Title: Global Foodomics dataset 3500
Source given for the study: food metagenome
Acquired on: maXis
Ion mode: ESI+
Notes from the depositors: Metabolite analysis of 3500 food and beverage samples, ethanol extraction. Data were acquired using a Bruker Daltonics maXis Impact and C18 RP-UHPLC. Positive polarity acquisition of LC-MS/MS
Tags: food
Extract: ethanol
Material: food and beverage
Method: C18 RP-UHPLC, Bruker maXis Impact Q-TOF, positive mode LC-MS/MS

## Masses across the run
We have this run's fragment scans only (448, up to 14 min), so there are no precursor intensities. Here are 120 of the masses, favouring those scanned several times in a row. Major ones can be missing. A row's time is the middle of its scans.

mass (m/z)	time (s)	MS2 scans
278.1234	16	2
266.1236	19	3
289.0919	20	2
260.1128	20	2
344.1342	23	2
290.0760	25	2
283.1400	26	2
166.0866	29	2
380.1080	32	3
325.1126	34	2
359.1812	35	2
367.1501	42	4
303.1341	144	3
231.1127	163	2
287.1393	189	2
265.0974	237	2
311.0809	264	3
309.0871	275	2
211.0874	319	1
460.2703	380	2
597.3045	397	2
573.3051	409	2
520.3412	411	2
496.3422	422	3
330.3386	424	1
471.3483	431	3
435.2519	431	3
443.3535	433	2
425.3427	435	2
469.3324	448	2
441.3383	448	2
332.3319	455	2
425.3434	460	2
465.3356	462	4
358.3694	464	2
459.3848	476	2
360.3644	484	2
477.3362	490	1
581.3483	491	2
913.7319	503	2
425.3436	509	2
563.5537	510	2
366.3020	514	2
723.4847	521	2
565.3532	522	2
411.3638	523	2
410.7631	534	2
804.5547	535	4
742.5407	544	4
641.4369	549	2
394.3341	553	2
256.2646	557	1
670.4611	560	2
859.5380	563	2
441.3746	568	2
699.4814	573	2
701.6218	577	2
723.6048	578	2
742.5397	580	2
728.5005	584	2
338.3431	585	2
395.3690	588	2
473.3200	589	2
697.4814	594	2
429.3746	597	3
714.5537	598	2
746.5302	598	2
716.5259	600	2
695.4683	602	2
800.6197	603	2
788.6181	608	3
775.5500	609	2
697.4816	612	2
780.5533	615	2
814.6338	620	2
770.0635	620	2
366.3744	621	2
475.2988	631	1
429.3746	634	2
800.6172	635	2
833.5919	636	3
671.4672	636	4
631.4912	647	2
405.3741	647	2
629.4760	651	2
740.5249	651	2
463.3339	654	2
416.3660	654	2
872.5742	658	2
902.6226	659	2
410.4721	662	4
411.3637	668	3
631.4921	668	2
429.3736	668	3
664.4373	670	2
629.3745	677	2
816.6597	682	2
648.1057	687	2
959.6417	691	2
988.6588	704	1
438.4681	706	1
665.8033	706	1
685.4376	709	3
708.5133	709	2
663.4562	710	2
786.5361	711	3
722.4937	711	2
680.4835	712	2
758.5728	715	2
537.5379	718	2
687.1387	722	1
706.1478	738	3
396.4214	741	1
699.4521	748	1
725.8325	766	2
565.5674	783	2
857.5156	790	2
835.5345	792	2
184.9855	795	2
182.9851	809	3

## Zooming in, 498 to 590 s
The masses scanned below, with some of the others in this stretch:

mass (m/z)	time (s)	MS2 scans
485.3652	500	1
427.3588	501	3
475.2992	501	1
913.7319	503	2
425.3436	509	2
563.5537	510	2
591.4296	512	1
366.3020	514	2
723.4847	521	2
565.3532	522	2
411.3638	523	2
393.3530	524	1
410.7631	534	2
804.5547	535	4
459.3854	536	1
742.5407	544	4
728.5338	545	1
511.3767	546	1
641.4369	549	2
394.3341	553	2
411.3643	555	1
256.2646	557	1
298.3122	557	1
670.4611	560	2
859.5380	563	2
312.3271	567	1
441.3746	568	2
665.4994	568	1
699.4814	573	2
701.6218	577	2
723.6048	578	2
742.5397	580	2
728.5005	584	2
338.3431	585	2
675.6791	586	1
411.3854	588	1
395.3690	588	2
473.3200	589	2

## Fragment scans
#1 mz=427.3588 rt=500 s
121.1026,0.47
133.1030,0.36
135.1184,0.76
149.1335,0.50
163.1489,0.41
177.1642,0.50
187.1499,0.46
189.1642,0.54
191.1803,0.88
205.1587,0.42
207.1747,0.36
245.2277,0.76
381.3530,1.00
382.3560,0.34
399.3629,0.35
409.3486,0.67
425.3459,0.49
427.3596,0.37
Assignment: The ion is C29H47O2+.
Peak formulas, by exact mass: 121.1026: C9H13+; 135.1184: C10H15+; 149.1335: C11H17+; 163.1489: C12H19+; 177.1642: C13H21+; 187.1499: C14H19+; 189.1642: C14H21+; 191.1803: C14H23+; 205.1587: C14H21O+; 207.1747: C14H23O+; 245.2277: C18H29+; 381.3530: C28H45+ (loss of CH2O2); 399.3629: C28H47O+ (loss of CO); 409.3486: C29H45O+ (loss of H2O); 427.3596: C29H47O2+ precursor

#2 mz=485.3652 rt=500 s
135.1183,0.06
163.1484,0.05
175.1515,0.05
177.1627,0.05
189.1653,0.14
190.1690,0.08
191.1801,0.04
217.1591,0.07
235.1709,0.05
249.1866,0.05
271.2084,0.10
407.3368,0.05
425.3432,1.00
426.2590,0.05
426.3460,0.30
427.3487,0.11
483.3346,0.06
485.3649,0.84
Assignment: The ion is C31H49O4+.
Peak formulas, by exact mass: 135.1183: C10H15+; 163.1484: C12H19+; 189.1653: C14H21+; 191.1801: C14H23+; 217.1591: C15H21O+; 235.1709: C15H23O2+; 249.1866: C16H25O2+; 271.2084: C19H27O+; 425.3432: C29H45O2+ (loss of C2H4O2); 485.3649: C31H49O4+ precursor

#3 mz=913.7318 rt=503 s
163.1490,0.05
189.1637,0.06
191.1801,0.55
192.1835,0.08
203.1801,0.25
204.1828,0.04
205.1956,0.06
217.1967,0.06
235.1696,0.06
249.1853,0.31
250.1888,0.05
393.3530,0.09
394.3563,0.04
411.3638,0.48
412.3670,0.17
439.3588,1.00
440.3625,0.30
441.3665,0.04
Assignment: The ion is C60H97O6+.
Peak formulas, by exact mass: 163.1490: C12H19+; 189.1637: C14H21+; 191.1801: C14H23+; 203.1801: C15H23+; 205.1956: C15H25+; 217.1967: C16H25+; 235.1696: C15H23O2+; 249.1853: C16H25O2+; 393.3530: C29H45+; 411.3638: C29H47O+; 439.3588: C30H47O2+

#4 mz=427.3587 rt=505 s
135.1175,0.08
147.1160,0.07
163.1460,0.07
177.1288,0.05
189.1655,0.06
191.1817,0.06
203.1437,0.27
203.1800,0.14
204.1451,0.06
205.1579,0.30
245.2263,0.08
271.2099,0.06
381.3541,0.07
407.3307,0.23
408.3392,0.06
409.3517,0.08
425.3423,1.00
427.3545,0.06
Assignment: Tentative composition C29H47O2+.

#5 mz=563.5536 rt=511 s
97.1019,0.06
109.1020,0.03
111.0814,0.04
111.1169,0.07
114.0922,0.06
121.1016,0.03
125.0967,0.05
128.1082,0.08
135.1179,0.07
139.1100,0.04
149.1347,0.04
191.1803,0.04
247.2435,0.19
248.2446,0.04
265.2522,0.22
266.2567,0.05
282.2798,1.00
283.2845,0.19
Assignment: The ion is C36H71N2O2+. Likely class: Fatty Acyls.
Peak formulas, by exact mass: 97.1019: C7H13+; 111.0814: C7H11O+; 111.1169: C8H15+; 114.0922: C6H12NO+; 125.0967: C8H13O+; 128.1082: C7H14NO+; 135.1179: C10H15+; 247.2435: C18H31+; 265.2522: C18H33O+; 282.2798: C18H36NO+

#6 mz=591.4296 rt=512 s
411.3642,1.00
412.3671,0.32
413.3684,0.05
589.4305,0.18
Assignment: Likely formula C35H58O7 ([M+H]+, ion C35H59O7+).
Peak formulas, by exact mass: 411.3642: C29H47O+
Ranked candidates for C35H58O7 [M+H]+: CCC(CCC(C)C1CCC2C3C(=O)C=C4CC(OC5OC(CO)C(O)C(O)C5O)CCC4(C)C3CCC12C)C(C)C, p=0.47; other, p=0.53

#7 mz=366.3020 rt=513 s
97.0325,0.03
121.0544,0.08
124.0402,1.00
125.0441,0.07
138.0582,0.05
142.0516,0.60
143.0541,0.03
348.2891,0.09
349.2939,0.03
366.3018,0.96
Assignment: Likely formula C22H39NO3 ([M+H]+, ion C22H40NO3+).
Peak formulas, by exact mass: 124.0402: C6H6NO2+; 142.0516: C6H8NO3+; 348.2891: C22H38NO2+ (loss of H2O); 366.3018: C22H40NO3+ precursor

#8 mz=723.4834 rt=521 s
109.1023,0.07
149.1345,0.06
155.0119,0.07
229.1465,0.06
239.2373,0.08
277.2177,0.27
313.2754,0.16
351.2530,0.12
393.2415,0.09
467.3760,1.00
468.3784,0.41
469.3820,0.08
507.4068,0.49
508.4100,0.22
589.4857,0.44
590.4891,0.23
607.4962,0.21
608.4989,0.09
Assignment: Small ions: 109.1023 C8H13+. Tentative formulas, best first: C42H68NaO8+, score 0.11. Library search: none.

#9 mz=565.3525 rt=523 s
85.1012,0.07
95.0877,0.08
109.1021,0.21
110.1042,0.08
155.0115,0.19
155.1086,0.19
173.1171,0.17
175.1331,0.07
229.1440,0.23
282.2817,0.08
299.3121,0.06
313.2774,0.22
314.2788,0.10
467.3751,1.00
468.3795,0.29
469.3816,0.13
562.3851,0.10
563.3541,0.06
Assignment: Likely the lipid PA 25:1;O (C28H53O9P, [M+H]+).
Peak formulas, by exact mass: 85.1012: C6H13+; 109.1021: C8H13+; 155.0115: C3H8O5P+; 173.1171: C9H17O3+; 175.1331: C9H19O3+; 229.1440: C12H21O4+; 467.3751: C28H51O5+ (loss of H3PO4)

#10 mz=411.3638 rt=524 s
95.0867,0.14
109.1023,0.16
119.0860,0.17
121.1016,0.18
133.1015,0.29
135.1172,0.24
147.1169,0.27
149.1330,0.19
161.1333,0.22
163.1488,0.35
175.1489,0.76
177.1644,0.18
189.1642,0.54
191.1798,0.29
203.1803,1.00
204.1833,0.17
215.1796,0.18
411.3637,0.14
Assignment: Level 3: related to the [M+H-H2O]+ ion of Oleanolic acid, CC1(C)CCC2(C(=O)O)CCC3(C)C(=CCC4C5(C)CCC(O)C(C)(C)C5CCC43C)C2C1, with -CO (-27.9949 Da). Ion formula C29H47O+. The scaffold is a hypothesis.
Peak formulas, by exact mass: 95.0867: C7H11+; 109.1023: C8H13+; 119.0860: C9H11+; 121.1016: C9H13+; 133.1015: C10H13+; 135.1172: C10H15+; 147.1169: C11H15+; 149.1330: C11H17+; 161.1333: C12H17+; 163.1488: C12H19+; 175.1489: C13H19+; 177.1644: C13H21+; 189.1642: C14H21+; 191.1798: C14H23+; 203.1803: C15H23+; 215.1796: C16H23+; 411.3637: C29H47O+ precursor

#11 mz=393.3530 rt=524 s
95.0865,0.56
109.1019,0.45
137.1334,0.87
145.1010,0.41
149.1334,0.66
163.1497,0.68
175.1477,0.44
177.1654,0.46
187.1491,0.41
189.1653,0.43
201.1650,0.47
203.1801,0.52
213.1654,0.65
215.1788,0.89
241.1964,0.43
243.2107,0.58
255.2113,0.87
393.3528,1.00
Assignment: Tentative composition C29H45+.
Peak formulas, by exact mass: 95.0865: C7H11+; 109.1019: C8H13+; 137.1334: C10H17+; 145.1010: C11H13+; 149.1334: C11H17+; 163.1497: C12H19+; 175.1477: C13H19+; 177.1654: C13H21+; 187.1491: C14H19+; 189.1653: C14H21+; 201.1650: C15H21+; 203.1801: C15H23+; 213.1654: C16H21+; 215.1788: C16H23+; 241.1964: C18H25+; 243.2107: C18H27+; 255.2113: C19H27+; 393.3528: C29H45+ precursor

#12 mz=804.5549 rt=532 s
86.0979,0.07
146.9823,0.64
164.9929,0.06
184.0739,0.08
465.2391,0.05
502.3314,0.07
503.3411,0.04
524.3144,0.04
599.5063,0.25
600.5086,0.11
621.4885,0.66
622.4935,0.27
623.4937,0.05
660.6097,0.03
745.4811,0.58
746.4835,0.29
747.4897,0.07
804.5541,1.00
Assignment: A weak lead: PC 36:4, C44H80NO8P, [M+Na]+.
Peak formulas, by exact mass: 86.0979: C5H12N+; 146.9823: C2H5NaO4P+; 164.9929: C2H7NaO5P+; 745.4811: C41H71NaO8P+ (loss of C3H9N); 804.5541: C44H80NNaO8P+ precursor

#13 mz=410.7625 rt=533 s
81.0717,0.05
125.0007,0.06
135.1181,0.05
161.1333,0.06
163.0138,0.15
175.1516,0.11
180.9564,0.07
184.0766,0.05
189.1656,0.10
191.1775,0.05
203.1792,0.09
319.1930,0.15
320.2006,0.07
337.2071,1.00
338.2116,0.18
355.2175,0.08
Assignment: Small ions: 161.1333 C12H17+, 135.1181 C10H15+. Formula: undetermined. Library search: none.

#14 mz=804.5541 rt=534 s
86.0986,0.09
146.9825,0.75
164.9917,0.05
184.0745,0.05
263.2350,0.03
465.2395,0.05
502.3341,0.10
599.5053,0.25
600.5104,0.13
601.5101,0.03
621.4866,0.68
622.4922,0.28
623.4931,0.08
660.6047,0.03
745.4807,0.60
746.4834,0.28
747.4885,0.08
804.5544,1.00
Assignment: A weak lead: PC 36:4, C44H80NO8P, [M+Na]+.
Peak formulas, by exact mass: 146.9825: C2H5NaO4P+; 164.9917: C2H7NaO5P+; 745.4807: C41H71NaO8P+ (loss of C3H9N); 804.5544: C44H80NNaO8P+ precursor

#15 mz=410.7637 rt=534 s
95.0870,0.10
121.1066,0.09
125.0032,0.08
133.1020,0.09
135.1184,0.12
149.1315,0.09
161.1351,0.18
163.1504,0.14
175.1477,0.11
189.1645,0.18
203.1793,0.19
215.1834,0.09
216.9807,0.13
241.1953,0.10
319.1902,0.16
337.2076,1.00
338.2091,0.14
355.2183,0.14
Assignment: Small ions: 135.1184 C10H15+, 133.1020 C10H13+, 95.0870 C7H11+. Formula: undetermined. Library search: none.

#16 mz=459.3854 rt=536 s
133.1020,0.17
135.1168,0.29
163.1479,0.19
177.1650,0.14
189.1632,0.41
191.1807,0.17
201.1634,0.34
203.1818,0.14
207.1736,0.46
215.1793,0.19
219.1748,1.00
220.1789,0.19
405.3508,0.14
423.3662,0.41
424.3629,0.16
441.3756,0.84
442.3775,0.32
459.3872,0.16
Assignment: The ion is C30H51O3+. Likely class: Prenol lipids.
Peak formulas, by exact mass: 133.1020: C10H13+; 135.1168: C10H15+; 163.1479: C12H19+; 177.1650: C13H21+; 189.1632: C14H21+; 191.1807: C14H23+; 201.1634: C15H21+; 207.1736: C14H23O+; 215.1793: C16H23+; 219.1748: C15H23O+; 405.3508: C30H45+ (loss of 3 H2O); 423.3662: C30H47O+ (loss of 2 H2O); 441.3756: C30H49O2+ (loss of H2O); 459.3872: C30H51O3+ precursor

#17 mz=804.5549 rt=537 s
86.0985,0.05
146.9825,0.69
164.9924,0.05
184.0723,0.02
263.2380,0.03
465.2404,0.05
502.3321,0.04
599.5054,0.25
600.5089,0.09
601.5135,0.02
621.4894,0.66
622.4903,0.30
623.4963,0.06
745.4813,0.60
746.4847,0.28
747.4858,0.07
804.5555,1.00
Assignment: A weak lead: PC 36:4, C44H80NO8P, [M+Na]+.
Peak formulas, by exact mass: 146.9825: C2H5NaO4P+; 164.9924: C2H7NaO5P+; 263.2380: C18H31O+; 745.4813: C41H71NaO8P+ (loss of C3H9N); 804.5555: C44H80NNaO8P+ precursor

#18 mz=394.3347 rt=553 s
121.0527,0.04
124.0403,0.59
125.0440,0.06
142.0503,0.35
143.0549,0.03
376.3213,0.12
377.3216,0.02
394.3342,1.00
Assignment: Tentative composition C24H44NO3+.
Peak formulas, by exact mass: 124.0403: C6H6NO2+; 142.0503: C6H8NO3+; 376.3213: C24H42NO2+ (loss of H2O); 394.3342: C24H44NO3+ precursor

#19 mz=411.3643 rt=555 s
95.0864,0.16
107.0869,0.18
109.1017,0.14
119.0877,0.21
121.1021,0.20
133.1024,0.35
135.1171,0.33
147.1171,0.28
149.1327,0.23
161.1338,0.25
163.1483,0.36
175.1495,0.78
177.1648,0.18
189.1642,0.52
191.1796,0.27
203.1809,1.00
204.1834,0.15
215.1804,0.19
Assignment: Likely formula C29H46O ([M+H]+, ion C29H47O+).
Peak formulas, by exact mass: 95.0864: C7H11+; 107.0869: C8H11+; 109.1017: C8H13+; 121.1021: C9H13+; 133.1024: C10H13+; 135.1171: C10H15+; 147.1171: C11H15+; 149.1327: C11H17+; 161.1338: C12H17+; 163.1483: C12H19+; 175.1495: C13H19+; 177.1648: C13H21+; 189.1642: C14H21+; 191.1796: C14H23+; 203.1809: C15H23+; 215.1804: C16H23+
Ranked candidates for C29H46O [M+H]+: CC1(C)CCC2CCC3(C)C(=CCC4C5(C)CCC(=O)C(C)(C)C5CCC43C)C2C1, p=0.15; CC1CCC2(C)CCC3(C)C(=CCC4C5(C)CCC(=O)C(C)C5CCC43C)C2C1C, p=0.03; other, p=0.82

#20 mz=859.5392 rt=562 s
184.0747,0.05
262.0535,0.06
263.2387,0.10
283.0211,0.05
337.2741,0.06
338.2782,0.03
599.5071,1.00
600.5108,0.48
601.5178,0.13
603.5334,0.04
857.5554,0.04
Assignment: A weak lead: PI 36:4, C45H79O13P, [M+H]+.
Peak formulas, by exact mass: 263.2387: C18H31O+; 283.0211: C8H12O9P+; 337.2741: C21H37O3+; 599.5071: C39H67O4+

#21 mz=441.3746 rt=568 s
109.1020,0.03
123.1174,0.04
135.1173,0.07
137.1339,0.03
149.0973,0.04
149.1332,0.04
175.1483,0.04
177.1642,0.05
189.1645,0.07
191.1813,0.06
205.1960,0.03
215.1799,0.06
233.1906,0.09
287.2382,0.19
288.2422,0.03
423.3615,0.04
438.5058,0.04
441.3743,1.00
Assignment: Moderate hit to 11-oxo-alpha-amyrin, CC1(C)C(O)CCC2(C)C1CCC1(C)C2C(=O)C=C2C3C(C)C(C)CCC3(C)CCC21C; C30H48O2 as [M+H]+. The formula is firmer than the structure. Compound class: Prenol lipids.
Peak formulas, by exact mass: 109.1020: C8H13+; 123.1174: C9H15+; 135.1173: C10H15+; 137.1339: C10H17+; 149.0973: C10H13O+; 149.1332: C11H17+; 175.1483: C13H19+; 177.1642: C13H21+; 189.1645: C14H21+; 191.1813: C14H23+; 215.1799: C16H23+; 233.1906: C16H25O+; 287.2382: C20H31O+; 423.3615: C30H47O+ (loss of H2O); 441.3743: C30H49O2+ precursor

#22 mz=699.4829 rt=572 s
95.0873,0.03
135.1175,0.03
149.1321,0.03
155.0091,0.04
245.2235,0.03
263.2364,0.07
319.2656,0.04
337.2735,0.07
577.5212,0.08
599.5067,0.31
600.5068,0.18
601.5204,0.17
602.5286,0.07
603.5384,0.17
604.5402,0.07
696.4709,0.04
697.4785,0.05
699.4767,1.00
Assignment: Small ions: 135.1175 C10H15+. Formula: undetermined. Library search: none.

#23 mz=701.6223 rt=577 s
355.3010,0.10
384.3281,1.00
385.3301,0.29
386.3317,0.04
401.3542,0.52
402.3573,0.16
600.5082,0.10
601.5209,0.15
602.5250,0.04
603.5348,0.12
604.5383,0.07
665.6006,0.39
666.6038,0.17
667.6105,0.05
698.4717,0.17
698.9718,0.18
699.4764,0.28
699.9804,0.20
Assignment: Tentative composition C44H81N2O4+.
Peak formulas, by exact mass: 355.3010: C25H39O+; 384.3281: C26H42NO+; 401.3542: C26H45N2O+; 601.5209: C39H69O4+; 603.5348: C39H71O4+ (loss of C5H10N2); 665.6006: C44H77N2O2+ (loss of 2 H2O)
Ranked candidates for C44H80N2O4 [M+H]+: CCCCCCC(O)CCCCCCCCCCC(=O)NCc1cccc(CNC(=O)CCCCCCCCCCC(O)CCCCCC)c1, p=0.15; CCCCCCC(O)CCCCCCCCCCC(=O)NCc1ccc(CNC(=O)CCCCCCCCCCC(O)CCCCCC)cc1, p=0.09; CCCC(O)CCCCCCCCCCCCCC(=O)NCc1cccc(CNC(=O)CCCCCCCCCCCCCC(O)CCC)c1, p=0.04; CCC(O)CCCCCCCCCCCCCCC(=O)NCc1cccc(CNC(=O)CCCCCCCCCCCCCCC(O)CC)c1, p=0.03; CCCC(O)CCCCCCCCCCCCCC(=O)NCc1ccc(CNC(=O)CCCCCCCCCCCCCC(O)CCC)cc1, p=0.03; other, p=0.66

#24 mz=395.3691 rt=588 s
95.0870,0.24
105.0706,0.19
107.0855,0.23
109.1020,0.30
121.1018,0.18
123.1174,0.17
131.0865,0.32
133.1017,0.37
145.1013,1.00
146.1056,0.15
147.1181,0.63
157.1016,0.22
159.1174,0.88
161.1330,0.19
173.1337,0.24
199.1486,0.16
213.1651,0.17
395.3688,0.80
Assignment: Tentative composition C29H47+. Likely class: Steroids and steroid derivatives.
Peak formulas, by exact mass: 95.0870: C7H11+; 105.0706: C8H9+; 107.0855: C8H11+; 109.1020: C8H13+; 121.1018: C9H13+; 123.1174: C9H15+; 131.0865: C10H11+; 133.1017: C10H13+; 145.1013: C11H13+; 147.1181: C11H15+; 157.1016: C12H13+; 159.1174: C12H15+; 161.1330: C12H17+; 173.1337: C13H17+; 199.1486: C15H19+; 213.1651: C16H21+; 395.3688: C29H47+ precursor
Ranked candidates: Ikshusterol, CCC(CCC(C)C1CCC2C3C(O)C=C4CC(O)CCC4(C)C3CCC12C)C(C)C as [M+H-2H2O]+, p=0.19; Stigmast-4-ene-3,6-diol, CCC(CCC(C)C1CCC2C3CC(O)C4=CC(O)CCC4(C)C3CCC12C)C(C)C as [M+H-2H2O]+, p=0.04; CCC(CCC(C)C1CCC2C3C=CC4=CC=CCC4(C)C3CCC12C)C(C)C as [M+H]+, p=0.04; other, p=0.73

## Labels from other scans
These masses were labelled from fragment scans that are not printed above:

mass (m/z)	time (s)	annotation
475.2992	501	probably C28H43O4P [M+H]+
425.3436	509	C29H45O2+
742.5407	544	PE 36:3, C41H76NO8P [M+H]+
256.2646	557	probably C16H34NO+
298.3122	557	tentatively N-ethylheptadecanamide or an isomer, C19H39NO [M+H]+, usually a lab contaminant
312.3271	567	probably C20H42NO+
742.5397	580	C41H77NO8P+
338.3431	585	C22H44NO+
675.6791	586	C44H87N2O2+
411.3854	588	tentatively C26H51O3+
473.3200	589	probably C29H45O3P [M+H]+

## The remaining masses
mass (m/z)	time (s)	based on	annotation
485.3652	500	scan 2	C31H49O4+
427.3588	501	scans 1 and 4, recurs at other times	C29H47O2+ (perhaps background, or a peak's tail)
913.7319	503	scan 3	C60H97O6+
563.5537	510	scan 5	C36H71N2O2+
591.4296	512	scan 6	probably C35H58O7 [M+H]+
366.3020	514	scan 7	probably C22H39NO3 [M+H]+
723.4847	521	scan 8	unassigned
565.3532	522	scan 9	likely PA 25:1;O, C28H53O9P [M+H]+
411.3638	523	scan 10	C29H47O+
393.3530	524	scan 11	tentatively C29H45+
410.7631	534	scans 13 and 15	unassigned
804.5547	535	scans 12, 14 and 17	tentatively PC 36:4, C44H80NO8P [M+Na]+
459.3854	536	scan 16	C30H51O3+
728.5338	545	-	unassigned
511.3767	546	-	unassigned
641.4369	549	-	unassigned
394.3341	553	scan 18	tentatively C24H44NO3+
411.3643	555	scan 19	probably C29H46O [M+H]+
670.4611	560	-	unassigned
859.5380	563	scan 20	tentatively PI 36:4, C45H79O13P [M+H]+
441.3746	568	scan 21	tentatively 11-oxo-alpha-amyrin or an isomer, C30H48O2 [M+H]+
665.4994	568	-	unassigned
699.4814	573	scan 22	unassigned
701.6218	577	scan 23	tentatively C44H81N2O4+
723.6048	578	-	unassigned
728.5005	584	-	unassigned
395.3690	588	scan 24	tentatively C29H47+